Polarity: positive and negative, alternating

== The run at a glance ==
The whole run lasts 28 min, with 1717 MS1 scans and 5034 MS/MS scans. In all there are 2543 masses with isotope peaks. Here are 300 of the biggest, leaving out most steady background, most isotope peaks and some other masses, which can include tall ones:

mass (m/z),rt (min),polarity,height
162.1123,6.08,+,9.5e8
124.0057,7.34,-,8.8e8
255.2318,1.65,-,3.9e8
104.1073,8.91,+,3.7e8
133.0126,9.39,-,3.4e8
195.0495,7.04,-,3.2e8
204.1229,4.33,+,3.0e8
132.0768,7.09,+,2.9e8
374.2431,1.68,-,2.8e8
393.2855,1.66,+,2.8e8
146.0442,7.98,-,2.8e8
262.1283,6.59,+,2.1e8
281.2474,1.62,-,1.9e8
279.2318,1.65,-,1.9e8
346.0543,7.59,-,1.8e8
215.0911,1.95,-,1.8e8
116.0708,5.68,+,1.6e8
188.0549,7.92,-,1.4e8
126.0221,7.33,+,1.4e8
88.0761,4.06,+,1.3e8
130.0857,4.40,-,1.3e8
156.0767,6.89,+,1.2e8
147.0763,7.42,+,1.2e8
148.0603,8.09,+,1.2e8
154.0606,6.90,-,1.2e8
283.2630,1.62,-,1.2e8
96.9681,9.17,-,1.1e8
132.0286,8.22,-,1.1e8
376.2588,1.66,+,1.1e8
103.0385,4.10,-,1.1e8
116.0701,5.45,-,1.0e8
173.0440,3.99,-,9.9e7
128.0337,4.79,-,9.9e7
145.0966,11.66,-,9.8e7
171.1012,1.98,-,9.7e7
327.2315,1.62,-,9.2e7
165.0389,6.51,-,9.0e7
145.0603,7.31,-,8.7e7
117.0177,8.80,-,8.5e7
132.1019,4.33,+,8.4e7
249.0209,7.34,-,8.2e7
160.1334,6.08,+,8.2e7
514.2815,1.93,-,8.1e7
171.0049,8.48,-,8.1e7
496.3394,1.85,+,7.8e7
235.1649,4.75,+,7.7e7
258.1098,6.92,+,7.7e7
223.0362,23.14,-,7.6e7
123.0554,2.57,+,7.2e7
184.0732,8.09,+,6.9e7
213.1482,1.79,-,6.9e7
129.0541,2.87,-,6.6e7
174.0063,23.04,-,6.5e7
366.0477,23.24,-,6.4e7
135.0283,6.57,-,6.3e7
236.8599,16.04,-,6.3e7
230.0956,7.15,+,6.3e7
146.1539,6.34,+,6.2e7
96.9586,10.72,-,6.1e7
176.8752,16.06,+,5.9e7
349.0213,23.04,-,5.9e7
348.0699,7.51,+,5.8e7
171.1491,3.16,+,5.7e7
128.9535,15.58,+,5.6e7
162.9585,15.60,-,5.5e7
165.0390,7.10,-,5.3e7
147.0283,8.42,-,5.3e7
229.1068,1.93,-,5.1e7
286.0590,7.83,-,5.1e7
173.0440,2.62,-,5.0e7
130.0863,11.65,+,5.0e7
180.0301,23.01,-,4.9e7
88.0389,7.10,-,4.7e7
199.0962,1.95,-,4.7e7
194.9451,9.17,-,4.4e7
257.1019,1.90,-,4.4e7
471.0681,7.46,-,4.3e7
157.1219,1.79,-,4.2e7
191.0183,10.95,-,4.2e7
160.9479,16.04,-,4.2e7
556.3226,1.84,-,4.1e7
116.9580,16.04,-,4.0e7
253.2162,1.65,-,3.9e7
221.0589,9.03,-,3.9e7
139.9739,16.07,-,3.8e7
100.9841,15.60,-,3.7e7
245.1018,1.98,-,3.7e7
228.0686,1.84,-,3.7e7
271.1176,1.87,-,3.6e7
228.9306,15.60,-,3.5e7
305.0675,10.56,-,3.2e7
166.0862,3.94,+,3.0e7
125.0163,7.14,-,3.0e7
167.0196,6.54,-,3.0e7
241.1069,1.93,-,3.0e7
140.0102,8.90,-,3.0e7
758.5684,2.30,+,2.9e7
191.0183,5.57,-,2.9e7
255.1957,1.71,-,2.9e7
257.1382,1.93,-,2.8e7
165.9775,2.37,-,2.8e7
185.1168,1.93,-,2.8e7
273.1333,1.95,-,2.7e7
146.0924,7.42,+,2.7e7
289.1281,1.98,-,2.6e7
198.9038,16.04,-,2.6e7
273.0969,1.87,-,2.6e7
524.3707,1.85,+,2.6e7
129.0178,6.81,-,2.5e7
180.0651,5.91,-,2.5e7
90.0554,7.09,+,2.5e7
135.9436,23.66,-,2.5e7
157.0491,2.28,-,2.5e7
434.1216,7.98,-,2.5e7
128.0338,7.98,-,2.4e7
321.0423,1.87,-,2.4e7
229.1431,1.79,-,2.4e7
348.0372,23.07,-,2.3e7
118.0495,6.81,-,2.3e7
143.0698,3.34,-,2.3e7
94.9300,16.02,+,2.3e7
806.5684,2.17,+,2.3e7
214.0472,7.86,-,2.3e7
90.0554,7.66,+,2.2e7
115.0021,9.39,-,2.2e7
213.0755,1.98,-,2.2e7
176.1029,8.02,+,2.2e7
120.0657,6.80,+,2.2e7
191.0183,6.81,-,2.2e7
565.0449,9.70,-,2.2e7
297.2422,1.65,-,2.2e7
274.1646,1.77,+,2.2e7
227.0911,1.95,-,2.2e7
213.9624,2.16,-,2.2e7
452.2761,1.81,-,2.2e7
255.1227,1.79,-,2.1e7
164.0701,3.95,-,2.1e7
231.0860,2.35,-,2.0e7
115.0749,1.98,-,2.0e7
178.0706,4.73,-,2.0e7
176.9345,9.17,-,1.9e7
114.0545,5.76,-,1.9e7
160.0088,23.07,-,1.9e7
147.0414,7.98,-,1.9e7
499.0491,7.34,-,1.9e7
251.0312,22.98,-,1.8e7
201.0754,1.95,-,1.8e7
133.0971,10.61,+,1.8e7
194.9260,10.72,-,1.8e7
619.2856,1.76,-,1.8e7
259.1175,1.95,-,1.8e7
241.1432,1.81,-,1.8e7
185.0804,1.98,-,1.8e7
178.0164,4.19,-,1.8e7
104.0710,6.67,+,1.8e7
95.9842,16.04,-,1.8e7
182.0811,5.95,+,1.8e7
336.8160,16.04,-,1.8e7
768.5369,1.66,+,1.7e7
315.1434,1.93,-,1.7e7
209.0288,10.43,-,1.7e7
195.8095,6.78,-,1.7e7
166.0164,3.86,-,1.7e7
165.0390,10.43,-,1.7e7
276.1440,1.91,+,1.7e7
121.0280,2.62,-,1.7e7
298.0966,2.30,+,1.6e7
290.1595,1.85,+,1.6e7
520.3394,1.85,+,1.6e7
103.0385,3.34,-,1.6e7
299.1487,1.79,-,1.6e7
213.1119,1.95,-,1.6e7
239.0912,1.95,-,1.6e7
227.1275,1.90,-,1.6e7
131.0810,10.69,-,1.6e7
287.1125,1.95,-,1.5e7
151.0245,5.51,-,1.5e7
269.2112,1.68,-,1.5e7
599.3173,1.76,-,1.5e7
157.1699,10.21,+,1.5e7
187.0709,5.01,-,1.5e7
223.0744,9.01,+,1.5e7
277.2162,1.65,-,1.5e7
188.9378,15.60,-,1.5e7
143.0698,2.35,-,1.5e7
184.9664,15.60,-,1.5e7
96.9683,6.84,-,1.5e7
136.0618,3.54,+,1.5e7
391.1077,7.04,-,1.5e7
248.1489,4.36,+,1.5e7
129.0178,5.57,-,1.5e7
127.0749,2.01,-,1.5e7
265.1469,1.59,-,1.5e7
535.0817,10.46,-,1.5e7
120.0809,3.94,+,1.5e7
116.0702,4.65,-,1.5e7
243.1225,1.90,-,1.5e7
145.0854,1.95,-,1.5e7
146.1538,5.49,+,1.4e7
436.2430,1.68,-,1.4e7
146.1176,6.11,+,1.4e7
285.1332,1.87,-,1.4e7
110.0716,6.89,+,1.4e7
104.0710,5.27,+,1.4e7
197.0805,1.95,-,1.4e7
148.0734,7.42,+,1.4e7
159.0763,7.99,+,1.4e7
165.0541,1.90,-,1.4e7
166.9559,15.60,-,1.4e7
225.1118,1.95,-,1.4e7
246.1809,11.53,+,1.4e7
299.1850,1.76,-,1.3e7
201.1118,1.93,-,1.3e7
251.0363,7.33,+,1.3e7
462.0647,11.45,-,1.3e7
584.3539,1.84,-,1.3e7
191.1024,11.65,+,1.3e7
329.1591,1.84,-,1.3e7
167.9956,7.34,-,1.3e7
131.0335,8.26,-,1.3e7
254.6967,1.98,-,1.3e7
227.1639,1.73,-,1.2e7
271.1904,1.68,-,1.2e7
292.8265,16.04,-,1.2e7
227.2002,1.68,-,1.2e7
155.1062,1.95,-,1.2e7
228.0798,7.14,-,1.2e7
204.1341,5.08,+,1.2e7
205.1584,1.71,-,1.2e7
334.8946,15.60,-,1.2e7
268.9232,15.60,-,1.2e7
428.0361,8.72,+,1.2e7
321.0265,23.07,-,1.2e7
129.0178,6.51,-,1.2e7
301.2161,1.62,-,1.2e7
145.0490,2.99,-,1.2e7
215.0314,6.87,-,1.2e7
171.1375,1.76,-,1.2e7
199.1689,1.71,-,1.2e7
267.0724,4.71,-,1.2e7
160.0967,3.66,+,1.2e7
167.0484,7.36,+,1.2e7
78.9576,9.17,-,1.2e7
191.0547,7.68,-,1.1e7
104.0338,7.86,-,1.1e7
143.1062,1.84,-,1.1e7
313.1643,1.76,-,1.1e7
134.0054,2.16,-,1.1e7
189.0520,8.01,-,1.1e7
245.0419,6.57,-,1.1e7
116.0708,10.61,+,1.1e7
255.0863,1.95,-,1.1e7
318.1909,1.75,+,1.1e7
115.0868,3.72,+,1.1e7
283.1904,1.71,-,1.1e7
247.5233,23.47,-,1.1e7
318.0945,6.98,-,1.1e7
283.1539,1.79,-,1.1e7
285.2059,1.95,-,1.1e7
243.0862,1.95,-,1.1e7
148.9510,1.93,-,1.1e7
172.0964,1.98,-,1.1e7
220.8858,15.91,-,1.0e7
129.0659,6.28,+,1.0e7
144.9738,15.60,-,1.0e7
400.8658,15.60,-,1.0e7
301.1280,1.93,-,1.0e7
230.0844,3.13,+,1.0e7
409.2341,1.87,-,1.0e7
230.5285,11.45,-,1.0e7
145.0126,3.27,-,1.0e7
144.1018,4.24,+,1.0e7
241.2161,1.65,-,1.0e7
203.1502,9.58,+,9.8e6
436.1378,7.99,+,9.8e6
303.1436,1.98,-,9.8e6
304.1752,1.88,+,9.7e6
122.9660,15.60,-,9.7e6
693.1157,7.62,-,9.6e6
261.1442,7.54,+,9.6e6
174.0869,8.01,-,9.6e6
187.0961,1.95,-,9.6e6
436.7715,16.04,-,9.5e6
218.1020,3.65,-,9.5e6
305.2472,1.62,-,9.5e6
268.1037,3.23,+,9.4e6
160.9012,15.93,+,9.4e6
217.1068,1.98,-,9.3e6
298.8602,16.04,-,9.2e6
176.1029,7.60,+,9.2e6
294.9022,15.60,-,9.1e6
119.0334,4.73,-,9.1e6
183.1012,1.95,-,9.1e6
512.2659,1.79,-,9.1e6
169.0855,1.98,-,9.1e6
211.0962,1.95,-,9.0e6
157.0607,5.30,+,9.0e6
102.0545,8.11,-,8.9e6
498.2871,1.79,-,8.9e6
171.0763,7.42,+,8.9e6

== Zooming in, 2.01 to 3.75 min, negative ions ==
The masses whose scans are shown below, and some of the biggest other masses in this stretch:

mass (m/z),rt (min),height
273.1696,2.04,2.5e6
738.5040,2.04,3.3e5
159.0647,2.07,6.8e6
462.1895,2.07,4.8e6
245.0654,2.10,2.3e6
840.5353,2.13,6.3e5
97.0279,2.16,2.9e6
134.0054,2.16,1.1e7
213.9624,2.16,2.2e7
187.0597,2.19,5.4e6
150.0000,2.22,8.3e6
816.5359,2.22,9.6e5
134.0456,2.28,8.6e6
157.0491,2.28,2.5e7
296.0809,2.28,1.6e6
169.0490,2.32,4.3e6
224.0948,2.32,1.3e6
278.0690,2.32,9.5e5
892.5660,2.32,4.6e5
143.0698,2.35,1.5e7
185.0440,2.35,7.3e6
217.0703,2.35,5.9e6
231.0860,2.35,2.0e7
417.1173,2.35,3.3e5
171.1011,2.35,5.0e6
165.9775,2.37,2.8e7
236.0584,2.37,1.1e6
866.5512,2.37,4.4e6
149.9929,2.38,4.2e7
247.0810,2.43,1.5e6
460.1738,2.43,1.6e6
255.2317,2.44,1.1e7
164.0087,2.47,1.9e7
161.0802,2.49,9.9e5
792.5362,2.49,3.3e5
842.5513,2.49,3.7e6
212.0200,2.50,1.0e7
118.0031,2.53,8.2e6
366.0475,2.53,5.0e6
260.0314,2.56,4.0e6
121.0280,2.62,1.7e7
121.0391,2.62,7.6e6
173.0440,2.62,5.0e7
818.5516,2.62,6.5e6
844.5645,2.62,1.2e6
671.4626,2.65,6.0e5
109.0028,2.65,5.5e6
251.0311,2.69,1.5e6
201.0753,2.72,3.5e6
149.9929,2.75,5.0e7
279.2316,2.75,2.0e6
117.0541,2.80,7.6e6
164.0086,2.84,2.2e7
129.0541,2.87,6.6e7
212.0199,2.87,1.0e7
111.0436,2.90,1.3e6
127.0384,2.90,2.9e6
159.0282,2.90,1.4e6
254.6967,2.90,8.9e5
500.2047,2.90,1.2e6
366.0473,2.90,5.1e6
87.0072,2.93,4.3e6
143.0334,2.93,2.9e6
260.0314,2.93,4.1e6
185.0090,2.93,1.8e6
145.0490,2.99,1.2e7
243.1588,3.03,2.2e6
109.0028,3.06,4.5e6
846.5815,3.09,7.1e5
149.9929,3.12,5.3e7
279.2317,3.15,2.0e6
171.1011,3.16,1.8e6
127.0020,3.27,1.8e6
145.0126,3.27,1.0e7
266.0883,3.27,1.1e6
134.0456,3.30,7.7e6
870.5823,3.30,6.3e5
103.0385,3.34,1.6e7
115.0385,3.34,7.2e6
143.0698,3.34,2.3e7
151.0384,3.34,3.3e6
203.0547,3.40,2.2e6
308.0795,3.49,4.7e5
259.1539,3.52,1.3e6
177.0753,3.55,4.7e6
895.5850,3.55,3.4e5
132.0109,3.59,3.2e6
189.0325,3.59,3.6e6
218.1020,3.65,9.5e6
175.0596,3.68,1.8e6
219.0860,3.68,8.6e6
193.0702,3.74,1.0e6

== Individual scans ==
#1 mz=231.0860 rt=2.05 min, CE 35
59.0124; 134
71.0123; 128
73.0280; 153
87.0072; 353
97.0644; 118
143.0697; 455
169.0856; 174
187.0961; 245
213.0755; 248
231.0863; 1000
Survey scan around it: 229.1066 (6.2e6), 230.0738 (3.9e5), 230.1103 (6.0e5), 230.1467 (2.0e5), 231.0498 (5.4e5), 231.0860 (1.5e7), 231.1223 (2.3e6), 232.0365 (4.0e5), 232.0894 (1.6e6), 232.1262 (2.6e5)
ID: Composition C10H15O6-; not identified further. Confidence 1.00.
Annotated peaks: m/z 59.0124 C2H3O2- (loss of C8H12O4); m/z 71.0123 C3H3O2- (loss of C7H12O4); m/z 73.0280 C3H5O2- (loss of C7H10O4); m/z 87.0072 C3H3O3- (loss of C7H12O3); m/z 97.0644 C6H9O- (loss of C4H6O5); m/z 169.0856 C9H13O3- (loss of CH2O3); m/z 187.0961 C9H15O4- (loss of CO2); m/z 213.0755 C10H13O5- (loss of H2O); m/z 231.0863 C10H15O6- (precursor)

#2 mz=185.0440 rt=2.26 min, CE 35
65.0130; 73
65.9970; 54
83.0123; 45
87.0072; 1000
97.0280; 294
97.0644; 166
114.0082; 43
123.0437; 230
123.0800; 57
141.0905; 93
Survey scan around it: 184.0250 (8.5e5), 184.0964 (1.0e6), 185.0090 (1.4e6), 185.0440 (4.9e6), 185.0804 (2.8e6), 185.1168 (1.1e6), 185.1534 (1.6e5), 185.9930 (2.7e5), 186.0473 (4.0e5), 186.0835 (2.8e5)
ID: Composition C8H9O5-; not identified further. Confidence 0.97.
Annotated peaks: m/z 83.0123 C4H3O2- (loss of C4H6O3); m/z 87.0072 C3H3O3- (loss of C5H6O2); m/z 97.0280 C5H5O2- (loss of C3H4O3); m/z 97.0644 C6H9O- (loss of C2O4); m/z 123.0437 C7H7O2- (loss of CH2O3)

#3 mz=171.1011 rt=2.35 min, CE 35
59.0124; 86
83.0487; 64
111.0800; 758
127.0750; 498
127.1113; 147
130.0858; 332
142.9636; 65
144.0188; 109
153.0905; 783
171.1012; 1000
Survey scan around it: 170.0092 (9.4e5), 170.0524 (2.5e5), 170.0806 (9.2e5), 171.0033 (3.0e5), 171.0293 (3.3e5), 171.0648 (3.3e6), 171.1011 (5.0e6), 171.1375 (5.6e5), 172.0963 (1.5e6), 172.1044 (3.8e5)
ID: Best ion formula, uncertain: C9H15O3-. Confidence 0.84.
Annotated peaks: m/z 59.0124 C2H3O2- (loss of C7H12O); m/z 83.0487 C5H7O- (loss of C4H8O2); m/z 111.0800 C7H11O- (loss of C2H4O2); m/z 127.0750 C7H11O2- (loss of C2H4O); m/z 127.1113 C8H15O- (loss of CO2); m/z 171.1012 C9H15O3- (precursor)

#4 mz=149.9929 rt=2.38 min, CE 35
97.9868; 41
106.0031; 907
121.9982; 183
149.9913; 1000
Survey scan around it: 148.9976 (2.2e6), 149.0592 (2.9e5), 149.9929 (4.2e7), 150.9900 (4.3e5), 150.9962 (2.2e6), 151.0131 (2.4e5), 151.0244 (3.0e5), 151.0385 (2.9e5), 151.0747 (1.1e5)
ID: Losses from the precursor: CO to 121.9982, CO2 to 106.0031.

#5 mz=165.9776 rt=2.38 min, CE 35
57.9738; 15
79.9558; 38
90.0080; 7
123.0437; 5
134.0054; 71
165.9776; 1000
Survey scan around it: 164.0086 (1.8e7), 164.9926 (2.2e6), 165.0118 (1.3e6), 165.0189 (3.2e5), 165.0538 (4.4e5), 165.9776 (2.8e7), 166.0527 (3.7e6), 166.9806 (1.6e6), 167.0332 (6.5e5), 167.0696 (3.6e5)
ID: Likely 2-Mercaptobenzothiazole, Sc1nc2ccccc2s1 (C7H5NS2, [M-H]-). Confidence 0.76. Likely class: Benzothiazoles.
Chance of each structure for C7H5NS2 [M-H]-: 2-Mercaptobenzothiazole, Sc1nc2ccccc2s1 0.76; 1,2-benzodithiol-3-imine, N=c1ssc2ccccc12 0.06; something else 0.18
Annotated peaks: m/z 134.0054 C7H4NS- (loss of S); m/z 165.9776 C7H4NS2- (precursor)

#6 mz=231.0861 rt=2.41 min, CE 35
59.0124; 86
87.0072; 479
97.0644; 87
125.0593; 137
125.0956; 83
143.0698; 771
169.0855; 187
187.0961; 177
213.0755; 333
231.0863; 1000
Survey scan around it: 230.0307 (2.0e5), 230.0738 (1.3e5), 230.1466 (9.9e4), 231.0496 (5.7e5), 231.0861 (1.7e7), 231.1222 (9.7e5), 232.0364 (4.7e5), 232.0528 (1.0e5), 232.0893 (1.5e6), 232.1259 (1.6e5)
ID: Best ion formula, uncertain: C10H15O6-. The call may need more than this one scan. Confidence 0.57.
Annotated peaks: m/z 59.0124 C2H3O2- (loss of C8H12O4); m/z 87.0072 C3H3O3- (loss of C7H12O3); m/z 97.0644 C6H9O- (loss of C4H6O5); m/z 125.0593 C7H9O2- (loss of C3H6O4); m/z 125.0956 C8H13O- (loss of C2H2O5); m/z 143.0698 C7H11O3- (loss of C3H4O3); m/z 169.0855 C9H13O3- (loss of CH2O3); m/z 187.0961 C9H15O4- (loss of CO2); m/z 213.0755 C10H13O5- (loss of H2O); m/z 231.0863 C10H15O6- (precursor)

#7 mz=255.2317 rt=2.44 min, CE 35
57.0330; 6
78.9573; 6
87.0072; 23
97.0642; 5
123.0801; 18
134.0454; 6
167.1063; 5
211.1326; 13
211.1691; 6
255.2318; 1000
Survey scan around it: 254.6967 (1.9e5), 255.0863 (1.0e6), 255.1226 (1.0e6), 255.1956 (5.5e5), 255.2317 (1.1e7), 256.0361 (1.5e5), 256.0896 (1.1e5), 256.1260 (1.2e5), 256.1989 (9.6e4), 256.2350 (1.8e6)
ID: Likely formula C16H32O2 ([M-H]-, ion C16H31O2-).

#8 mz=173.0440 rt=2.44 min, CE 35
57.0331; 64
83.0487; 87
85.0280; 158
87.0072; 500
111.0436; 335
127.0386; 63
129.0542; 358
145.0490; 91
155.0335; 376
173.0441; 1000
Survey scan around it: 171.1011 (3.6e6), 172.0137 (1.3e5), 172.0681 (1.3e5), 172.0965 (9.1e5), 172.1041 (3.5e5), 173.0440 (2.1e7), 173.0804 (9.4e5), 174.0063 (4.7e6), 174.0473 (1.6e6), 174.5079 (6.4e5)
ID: Formula only (level 4): ion C7H9O5-; adduct uncertain.
Annotated peaks: m/z 57.0331 C3H5O- (loss of C4H4O4); m/z 83.0487 C5H7O- (loss of C2H2O4); m/z 85.0280 C4H5O2- (loss of C3H4O3); m/z 87.0072 C3H3O3- (loss of C4H6O2); m/z 111.0436 C6H7O2- (loss of CH2O3); m/z 127.0386 C6H7O3- (loss of CH2O2); m/z 129.0542 C6H9O3- (loss of CO2); m/z 145.0490 C6H9O4- (loss of CO); m/z 155.0335 C7H7O4- (loss of H2O); m/z 173.0441 C7H9O5- (precursor)

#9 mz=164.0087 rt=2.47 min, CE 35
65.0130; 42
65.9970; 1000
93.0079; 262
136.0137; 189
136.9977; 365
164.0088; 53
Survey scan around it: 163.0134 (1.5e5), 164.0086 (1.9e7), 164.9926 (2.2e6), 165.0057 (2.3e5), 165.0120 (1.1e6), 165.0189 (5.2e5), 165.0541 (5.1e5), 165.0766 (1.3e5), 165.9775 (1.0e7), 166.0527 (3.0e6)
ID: Likely magnesium adduct ion: MgC5H4N2O3-. Confidence 0.56.

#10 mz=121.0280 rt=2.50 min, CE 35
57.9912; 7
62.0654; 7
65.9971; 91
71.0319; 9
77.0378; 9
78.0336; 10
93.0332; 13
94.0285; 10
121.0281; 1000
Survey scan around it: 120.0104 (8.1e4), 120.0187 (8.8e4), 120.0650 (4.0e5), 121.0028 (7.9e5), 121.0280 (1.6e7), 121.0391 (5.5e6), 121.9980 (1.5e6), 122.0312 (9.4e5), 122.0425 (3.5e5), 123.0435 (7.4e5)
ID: Losses from the precursor: CO to 93.0332, CO2 to 77.0378.

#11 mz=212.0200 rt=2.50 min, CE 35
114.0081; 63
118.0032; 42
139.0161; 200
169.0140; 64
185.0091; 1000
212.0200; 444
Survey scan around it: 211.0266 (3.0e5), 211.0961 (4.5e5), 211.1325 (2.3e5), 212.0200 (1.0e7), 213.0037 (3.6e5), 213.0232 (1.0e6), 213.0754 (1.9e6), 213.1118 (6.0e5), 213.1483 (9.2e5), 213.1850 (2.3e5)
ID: Formula candidates: C8H6NO6- 0.96. The first would be C8H7NO6 as [M-H]-. If C8H6NO6-: assigned product ions: 185.0091 C7H5O6-, 169.0140 C7H5O5-. Losses from the precursor: HCN to 185.0091.

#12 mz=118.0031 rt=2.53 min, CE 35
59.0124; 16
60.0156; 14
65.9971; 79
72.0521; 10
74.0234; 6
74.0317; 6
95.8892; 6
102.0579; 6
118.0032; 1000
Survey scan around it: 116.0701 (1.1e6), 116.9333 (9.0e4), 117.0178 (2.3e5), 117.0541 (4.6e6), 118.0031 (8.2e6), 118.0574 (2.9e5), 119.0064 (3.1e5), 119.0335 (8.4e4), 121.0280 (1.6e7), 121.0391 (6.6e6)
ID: No confident match or formula.

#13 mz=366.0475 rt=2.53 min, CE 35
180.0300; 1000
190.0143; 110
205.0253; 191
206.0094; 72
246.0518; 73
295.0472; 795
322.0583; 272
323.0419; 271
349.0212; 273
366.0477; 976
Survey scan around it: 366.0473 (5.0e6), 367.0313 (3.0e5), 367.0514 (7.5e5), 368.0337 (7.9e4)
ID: Formula candidates: C15H13ClN3O6- 0.14. Losses from the precursor: NH3 to 349.0212, HNCO to 323.0419, CO2 to 322.0583, C6H8O6 to 190.0143.

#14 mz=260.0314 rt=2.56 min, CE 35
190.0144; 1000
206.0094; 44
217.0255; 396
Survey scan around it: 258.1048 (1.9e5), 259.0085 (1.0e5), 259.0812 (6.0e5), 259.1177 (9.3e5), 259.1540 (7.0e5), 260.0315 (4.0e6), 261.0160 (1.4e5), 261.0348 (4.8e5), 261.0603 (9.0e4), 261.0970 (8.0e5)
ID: Formula candidates: C9H11NO6P- 0.68. The first would be C9H12NO6P as [M-H]-. Losses from the precursor: HNCO to 217.0255.

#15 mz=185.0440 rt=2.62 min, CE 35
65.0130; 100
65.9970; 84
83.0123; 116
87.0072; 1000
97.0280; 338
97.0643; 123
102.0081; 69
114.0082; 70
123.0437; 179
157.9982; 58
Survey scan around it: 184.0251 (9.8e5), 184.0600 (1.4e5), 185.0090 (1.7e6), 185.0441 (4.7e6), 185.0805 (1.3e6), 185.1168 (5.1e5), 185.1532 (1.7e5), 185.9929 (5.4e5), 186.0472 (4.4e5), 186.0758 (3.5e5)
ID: Composition C8H9O5-; not identified further. Confidence 0.97.
Annotated peaks: m/z 83.0123 C4H3O2- (loss of C4H6O3); m/z 87.0072 C3H3O3- (loss of C5H6O2); m/z 97.0280 C5H5O2- (loss of C3H4O3); m/z 97.0643 C6H9O- (loss of C2O4); m/z 123.0437 C7H7O2- (loss of CH2O3)

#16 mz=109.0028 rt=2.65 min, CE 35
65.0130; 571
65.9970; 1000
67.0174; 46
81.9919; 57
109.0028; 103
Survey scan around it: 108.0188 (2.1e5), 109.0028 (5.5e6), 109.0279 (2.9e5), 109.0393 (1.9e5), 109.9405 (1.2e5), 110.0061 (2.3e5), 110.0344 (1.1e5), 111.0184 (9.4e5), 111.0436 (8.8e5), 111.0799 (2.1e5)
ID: Losses from the precursor: HNCO to 65.9970, CO2 to 65.0130.

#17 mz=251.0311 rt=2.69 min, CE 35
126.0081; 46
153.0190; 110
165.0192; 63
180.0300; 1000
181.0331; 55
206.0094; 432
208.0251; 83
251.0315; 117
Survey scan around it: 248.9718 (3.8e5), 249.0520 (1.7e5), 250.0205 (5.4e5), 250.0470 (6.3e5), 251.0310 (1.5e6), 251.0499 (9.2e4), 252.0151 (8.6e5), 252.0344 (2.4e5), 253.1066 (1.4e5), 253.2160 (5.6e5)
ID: Formula candidates: C10H7N2O6- 0.78. If C10H7N2O6-: assigned ions: 208.0251 C9H6NO5-, 180.0300 C8H6NO4-, 165.0192 C8H5O4-, 153.0190 C7H5O4-. Losses from the precursor: CH3NO to 206.0094.

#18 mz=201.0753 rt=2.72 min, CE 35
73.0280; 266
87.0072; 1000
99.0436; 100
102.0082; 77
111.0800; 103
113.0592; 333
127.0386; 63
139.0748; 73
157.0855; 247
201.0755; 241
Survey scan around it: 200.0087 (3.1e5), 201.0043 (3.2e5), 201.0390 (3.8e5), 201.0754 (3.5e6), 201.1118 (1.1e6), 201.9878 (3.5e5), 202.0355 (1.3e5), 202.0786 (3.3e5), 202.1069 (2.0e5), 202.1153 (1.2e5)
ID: Best ion formula, uncertain: C9H13O5-. Confidence 0.85.
Annotated peaks: m/z 73.0280 C3H5O2- (loss of C6H8O3); m/z 87.0072 C3H3O3- (loss of C6H10O2); m/z 99.0436 C5H7O2- (loss of C4H6O3); m/z 111.0800 C7H11O- (loss of C2H2O4); m/z 113.0592 C6H9O2- (loss of C3H4O3); m/z 127.0386 C6H7O3- (loss of C3H6O2); m/z 157.0855 C8H13O3- (loss of CO2); m/z 201.0755 C9H13O5- (precursor)

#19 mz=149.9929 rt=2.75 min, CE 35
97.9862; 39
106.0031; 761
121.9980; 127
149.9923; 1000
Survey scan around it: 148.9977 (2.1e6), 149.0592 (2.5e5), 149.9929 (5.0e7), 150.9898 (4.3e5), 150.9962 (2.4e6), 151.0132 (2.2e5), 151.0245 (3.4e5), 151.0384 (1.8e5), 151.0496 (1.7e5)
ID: Losses from the precursor: CO to 121.9980, CO2 to 106.0031.

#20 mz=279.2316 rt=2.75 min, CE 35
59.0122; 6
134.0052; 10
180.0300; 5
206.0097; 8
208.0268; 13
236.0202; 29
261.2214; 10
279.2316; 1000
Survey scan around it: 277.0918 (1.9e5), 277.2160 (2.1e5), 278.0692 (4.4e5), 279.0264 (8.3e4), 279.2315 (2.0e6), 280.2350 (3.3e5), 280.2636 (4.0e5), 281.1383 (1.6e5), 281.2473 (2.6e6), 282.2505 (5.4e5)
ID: Losses from the precursor: H2O to 261.2214. Low-mass fragments fit 59.0122 C2H3O2-.

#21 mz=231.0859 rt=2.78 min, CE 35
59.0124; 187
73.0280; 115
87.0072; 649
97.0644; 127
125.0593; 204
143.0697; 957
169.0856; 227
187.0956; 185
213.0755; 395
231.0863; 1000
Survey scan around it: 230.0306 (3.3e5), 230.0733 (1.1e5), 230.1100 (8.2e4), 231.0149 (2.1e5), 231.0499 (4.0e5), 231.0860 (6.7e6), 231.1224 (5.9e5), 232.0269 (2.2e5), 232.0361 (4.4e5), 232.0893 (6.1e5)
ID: Composition C10H15O6-; not identified further. Confidence 1.00.
Annotated peaks: m/z 59.0124 C2H3O2- (loss of C8H12O4); m/z 73.0280 C3H5O2- (loss of C7H10O4); m/z 87.0072 C3H3O3- (loss of C7H12O3); m/z 97.0644 C6H9O- (loss of C4H6O5); m/z 125.0593 C7H9O2- (loss of C3H6O4); m/z 169.0856 C9H13O3- (loss of CH2O3); m/z 213.0755 C10H13O5- (loss of H2O); m/z 231.0863 C10H15O6- (precursor)

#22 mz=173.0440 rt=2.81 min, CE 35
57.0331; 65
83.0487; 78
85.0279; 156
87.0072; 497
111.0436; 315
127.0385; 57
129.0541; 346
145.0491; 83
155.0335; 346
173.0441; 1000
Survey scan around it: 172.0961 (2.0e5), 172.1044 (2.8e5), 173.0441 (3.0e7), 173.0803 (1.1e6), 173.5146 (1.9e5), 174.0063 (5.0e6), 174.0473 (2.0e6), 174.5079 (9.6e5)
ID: Level 4: C7H9O5-.
Annotated peaks: m/z 57.0331 C3H5O- (loss of C4H4O4); m/z 83.0487 C5H7O- (loss of C2H2O4); m/z 85.0279 C4H5O2- (loss of C3H4O3); m/z 87.0072 C3H3O3- (loss of C4H6O2); m/z 111.0436 C6H7O2- (loss of CH2O3); m/z 127.0385 C6H7O3- (loss of CH2O2); m/z 129.0541 C6H9O3- (loss of CO2); m/z 145.0491 C6H9O4- (loss of CO); m/z 155.0335 C7H7O4- (loss of H2O); m/z 173.0441 C7H9O5- (precursor)

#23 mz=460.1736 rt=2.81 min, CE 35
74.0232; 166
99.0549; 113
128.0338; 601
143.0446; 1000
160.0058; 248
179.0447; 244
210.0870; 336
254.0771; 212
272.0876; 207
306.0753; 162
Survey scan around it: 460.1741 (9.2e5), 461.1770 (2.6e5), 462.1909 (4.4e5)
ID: Low-mass fragments fit 74.0232 C2H4NO2-.

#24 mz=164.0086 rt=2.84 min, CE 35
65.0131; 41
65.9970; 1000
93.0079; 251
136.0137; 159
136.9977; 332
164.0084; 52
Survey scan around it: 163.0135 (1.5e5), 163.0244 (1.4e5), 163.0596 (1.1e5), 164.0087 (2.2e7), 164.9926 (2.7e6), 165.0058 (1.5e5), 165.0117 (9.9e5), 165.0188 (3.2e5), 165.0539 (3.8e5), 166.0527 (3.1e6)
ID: Likely magnesium adduct ion: MgC5H4N2O3-. Confidence 0.56.

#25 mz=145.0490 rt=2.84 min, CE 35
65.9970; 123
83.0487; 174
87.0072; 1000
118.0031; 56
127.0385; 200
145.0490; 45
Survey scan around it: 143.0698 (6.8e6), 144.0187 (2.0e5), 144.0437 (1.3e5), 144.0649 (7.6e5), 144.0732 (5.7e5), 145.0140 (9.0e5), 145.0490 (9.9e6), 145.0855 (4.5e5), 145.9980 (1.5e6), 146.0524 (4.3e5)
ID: Composition C6H9O4-; not identified further. Confidence 1.00.
Annotated peaks: m/z 83.0487 C5H7O- (loss of CH2O3); m/z 87.0072 C3H3O3- (loss of C3H6O); m/z 127.0385 C6H7O3- (loss of H2O)

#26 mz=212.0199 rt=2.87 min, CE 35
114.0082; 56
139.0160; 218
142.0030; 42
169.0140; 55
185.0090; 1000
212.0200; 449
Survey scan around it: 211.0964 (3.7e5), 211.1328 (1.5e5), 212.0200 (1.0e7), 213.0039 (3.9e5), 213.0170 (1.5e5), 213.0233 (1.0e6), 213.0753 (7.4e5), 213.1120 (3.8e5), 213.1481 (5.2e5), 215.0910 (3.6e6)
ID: Formula candidates: C8H6NO6- 0.94. The first would be C8H7NO6 as [M-H]-. If C8H6NO6-: peaks explained: 185.0090 C7H5O6-, 169.0140 C7H5O5-. Losses from the precursor: HCN to 185.0090.

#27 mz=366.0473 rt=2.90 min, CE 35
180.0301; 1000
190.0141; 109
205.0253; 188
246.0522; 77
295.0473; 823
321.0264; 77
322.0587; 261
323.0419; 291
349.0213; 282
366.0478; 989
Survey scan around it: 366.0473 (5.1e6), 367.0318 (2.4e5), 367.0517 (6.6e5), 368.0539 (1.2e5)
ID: Formula candidates: C15H13ClN3O6- 0.12. Losses from the precursor: NH3 to 349.0213, HNCO to 323.0419, CO2 to 322.0587, C6H8O6 to 190.0141.

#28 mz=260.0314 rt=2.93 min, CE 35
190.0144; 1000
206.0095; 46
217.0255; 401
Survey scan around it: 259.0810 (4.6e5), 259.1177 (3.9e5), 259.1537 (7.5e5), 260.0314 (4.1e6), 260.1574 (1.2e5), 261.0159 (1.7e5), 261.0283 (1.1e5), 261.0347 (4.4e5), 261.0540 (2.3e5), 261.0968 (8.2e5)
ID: Formula candidates: C9H11NO6P- 0.71. The first would be C9H12NO6P as [M-H]-. Losses from the precursor: HNCO to 217.0255.

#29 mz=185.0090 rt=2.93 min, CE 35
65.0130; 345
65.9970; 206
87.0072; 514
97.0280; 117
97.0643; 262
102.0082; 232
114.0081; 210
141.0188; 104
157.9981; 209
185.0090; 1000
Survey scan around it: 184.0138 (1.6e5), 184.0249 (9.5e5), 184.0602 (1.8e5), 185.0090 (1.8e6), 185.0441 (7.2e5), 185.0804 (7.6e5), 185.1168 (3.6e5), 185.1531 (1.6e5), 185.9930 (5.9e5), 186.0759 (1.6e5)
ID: Losses from the precursor: HCN to 157.9981. Low-mass fragments fit 87.0072 C3H3O3-. The spectrum may be mixed.

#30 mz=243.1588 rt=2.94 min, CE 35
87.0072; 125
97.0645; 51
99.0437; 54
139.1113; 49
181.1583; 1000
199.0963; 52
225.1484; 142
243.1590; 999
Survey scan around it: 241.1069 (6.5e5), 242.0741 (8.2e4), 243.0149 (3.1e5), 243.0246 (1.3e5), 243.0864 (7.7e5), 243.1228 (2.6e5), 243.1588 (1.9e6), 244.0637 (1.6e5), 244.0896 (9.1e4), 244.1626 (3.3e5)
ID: Likely formula C13H24O4 ([M-H]-, ion C13H23O4-). Confidence 0.97. Likely class: Fatty Acyls.
Chance of each structure for C13H24O4 [M-H]-: Brassylic acid, O=C(O)CCCCCCCCCCCC(=O)O 0.28; something else 0.72
Annotated peaks: m/z 87.0072 C3H3O3- (loss of C10H20O); m/z 97.0645 C6H9O- (loss of C7H14O3); m/z 99.0437 C5H7O2- (loss of C8H16O2); m/z 139.1113 C9H15O- (loss of C4H8O3); m/z 181.1583 C12H21O- (loss of CH2O3); m/z 199.0963 C10H15O4- (loss of C3H8); m/z 225.1484 C13H21O3- (loss of H2O); m/z 243.1590 C13H23O4- (precursor)

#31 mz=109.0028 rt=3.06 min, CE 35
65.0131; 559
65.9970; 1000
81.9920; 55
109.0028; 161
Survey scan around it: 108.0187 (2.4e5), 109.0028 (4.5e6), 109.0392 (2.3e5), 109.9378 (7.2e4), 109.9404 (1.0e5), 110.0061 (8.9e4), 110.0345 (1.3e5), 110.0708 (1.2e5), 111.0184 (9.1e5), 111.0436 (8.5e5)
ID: Losses from the precursor: HNCO to 65.9970, CO2 to 65.0131.

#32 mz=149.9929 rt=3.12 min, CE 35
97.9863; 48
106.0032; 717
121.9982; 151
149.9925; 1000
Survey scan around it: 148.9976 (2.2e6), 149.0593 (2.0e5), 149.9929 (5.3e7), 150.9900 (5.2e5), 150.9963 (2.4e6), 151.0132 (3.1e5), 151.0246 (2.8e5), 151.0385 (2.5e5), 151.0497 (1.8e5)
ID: Losses from the precursor: CO to 121.9982, CO2 to 106.0032.

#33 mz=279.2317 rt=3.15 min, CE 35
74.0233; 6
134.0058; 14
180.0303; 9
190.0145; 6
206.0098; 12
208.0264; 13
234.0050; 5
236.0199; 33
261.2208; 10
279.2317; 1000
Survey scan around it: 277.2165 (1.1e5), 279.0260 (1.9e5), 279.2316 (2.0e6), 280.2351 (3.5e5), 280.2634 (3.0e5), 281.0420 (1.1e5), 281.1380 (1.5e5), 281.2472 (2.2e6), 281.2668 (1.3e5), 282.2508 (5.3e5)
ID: Losses from the precursor: H2O to 261.2208. Low-mass fragments fit 74.0233 C2H4NO2-.

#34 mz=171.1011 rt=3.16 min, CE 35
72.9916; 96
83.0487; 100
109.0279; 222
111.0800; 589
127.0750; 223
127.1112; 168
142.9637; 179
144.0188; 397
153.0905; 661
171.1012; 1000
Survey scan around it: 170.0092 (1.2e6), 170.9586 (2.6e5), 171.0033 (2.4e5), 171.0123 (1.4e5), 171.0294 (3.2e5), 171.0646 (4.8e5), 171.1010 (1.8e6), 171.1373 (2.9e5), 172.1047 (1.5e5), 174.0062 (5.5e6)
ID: Losses from the precursor: H2O to 153.0905, CO2 to 127.1112, C2H4O2 to 111.0800. Low-mass fragments fit 72.9916 C2HO3-.

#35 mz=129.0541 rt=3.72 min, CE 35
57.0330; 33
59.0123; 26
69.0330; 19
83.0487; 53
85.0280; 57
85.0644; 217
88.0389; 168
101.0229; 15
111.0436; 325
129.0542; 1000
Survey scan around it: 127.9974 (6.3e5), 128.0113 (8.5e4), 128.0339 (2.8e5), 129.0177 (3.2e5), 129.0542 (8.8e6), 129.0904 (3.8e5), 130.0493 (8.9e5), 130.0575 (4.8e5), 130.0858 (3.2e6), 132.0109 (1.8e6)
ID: Losses from the precursor: H2O to 111.0436, CO2 to 85.0644, CH2O2 to 83.0487. Low-mass fragments fit 88.0389 C3H6NO2-, 59.0123 C2H3O2-, 57.0330 C3H5O-.

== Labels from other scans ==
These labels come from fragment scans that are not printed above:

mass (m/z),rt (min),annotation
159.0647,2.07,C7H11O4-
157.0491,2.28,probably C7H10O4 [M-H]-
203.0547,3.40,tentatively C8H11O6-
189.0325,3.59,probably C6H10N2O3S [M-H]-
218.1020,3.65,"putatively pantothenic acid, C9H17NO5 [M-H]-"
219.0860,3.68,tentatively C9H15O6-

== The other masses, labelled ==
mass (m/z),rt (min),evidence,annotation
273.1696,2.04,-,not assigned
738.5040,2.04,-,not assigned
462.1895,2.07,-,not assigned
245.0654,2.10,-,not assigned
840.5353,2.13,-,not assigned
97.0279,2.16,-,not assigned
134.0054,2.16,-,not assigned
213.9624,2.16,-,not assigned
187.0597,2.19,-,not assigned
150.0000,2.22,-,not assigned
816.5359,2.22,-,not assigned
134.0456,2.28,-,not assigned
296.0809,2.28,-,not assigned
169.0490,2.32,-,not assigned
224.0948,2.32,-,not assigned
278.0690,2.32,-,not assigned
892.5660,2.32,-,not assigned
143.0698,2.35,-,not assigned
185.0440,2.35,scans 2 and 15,C8H9O5-
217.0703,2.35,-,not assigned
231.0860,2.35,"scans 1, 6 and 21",C10H15O6-
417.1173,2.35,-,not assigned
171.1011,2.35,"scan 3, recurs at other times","tentatively C9H15O3- (perhaps background, or a peak's tail)"
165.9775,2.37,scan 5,"likely 2-Mercaptobenzothiazole, C7H5NS2 [M-H]-, usually a lab contaminant"
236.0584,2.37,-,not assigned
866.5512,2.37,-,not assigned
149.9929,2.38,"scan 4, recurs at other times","not assigned (perhaps background, or a peak's tail)"
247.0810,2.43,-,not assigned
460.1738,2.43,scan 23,not assigned
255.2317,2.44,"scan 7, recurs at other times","probably C16H32O2 [M-H]- (perhaps background, or a peak's tail)"
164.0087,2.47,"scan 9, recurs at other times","probably a magnesium adduct ion (perhaps background, or a peak's tail)"
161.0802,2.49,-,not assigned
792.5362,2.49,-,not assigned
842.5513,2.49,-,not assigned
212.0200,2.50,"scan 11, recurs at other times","not assigned (perhaps background, or a peak's tail)"
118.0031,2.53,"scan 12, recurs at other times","not assigned (perhaps background, or a peak's tail)"
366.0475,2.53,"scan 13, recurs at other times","not assigned (perhaps background, or a peak's tail)"
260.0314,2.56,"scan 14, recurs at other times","not assigned (perhaps background, or a peak's tail)"
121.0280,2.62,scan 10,not assigned
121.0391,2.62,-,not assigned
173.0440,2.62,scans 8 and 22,C7H9O5-
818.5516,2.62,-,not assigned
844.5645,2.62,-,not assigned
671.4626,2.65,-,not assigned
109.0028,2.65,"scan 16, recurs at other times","not assigned (perhaps background, or a peak's tail)"
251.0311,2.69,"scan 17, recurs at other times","not assigned (perhaps background, or a peak's tail)"
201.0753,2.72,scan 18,tentatively C9H13O5-
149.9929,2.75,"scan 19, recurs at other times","not assigned (perhaps background, or a peak's tail)"
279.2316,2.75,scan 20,not assigned
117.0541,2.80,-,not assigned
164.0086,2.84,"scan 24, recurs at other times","probably a magnesium adduct ion (perhaps background, or a peak's tail)"
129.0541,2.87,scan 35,not assigned
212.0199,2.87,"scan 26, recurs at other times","not assigned (perhaps background, or a peak's tail)"
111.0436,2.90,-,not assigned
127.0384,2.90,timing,probably an in-source fragment of the molecule that gives 145.0490 (C6H9O4-)
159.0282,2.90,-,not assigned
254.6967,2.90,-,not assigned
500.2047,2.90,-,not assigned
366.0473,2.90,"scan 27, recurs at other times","not assigned (perhaps background, or a peak's tail)"
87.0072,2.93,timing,probably an in-source fragment of the molecule that gives 145.0490 (C6H9O4-)
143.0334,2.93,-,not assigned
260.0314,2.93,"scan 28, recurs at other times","not assigned (perhaps background, or a peak's tail)"
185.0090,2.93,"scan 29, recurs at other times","not assigned (perhaps background, or a peak's tail)"
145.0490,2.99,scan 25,C6H9O4-
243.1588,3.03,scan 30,probably C13H24O4 [M-H]-
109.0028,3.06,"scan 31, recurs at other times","not assigned (perhaps background, or a peak's tail)"
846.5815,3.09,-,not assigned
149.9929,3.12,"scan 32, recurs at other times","not assigned (perhaps background, or a peak's tail)"
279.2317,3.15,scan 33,not assigned
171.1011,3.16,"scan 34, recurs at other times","not assigned (perhaps background, or a peak's tail)"
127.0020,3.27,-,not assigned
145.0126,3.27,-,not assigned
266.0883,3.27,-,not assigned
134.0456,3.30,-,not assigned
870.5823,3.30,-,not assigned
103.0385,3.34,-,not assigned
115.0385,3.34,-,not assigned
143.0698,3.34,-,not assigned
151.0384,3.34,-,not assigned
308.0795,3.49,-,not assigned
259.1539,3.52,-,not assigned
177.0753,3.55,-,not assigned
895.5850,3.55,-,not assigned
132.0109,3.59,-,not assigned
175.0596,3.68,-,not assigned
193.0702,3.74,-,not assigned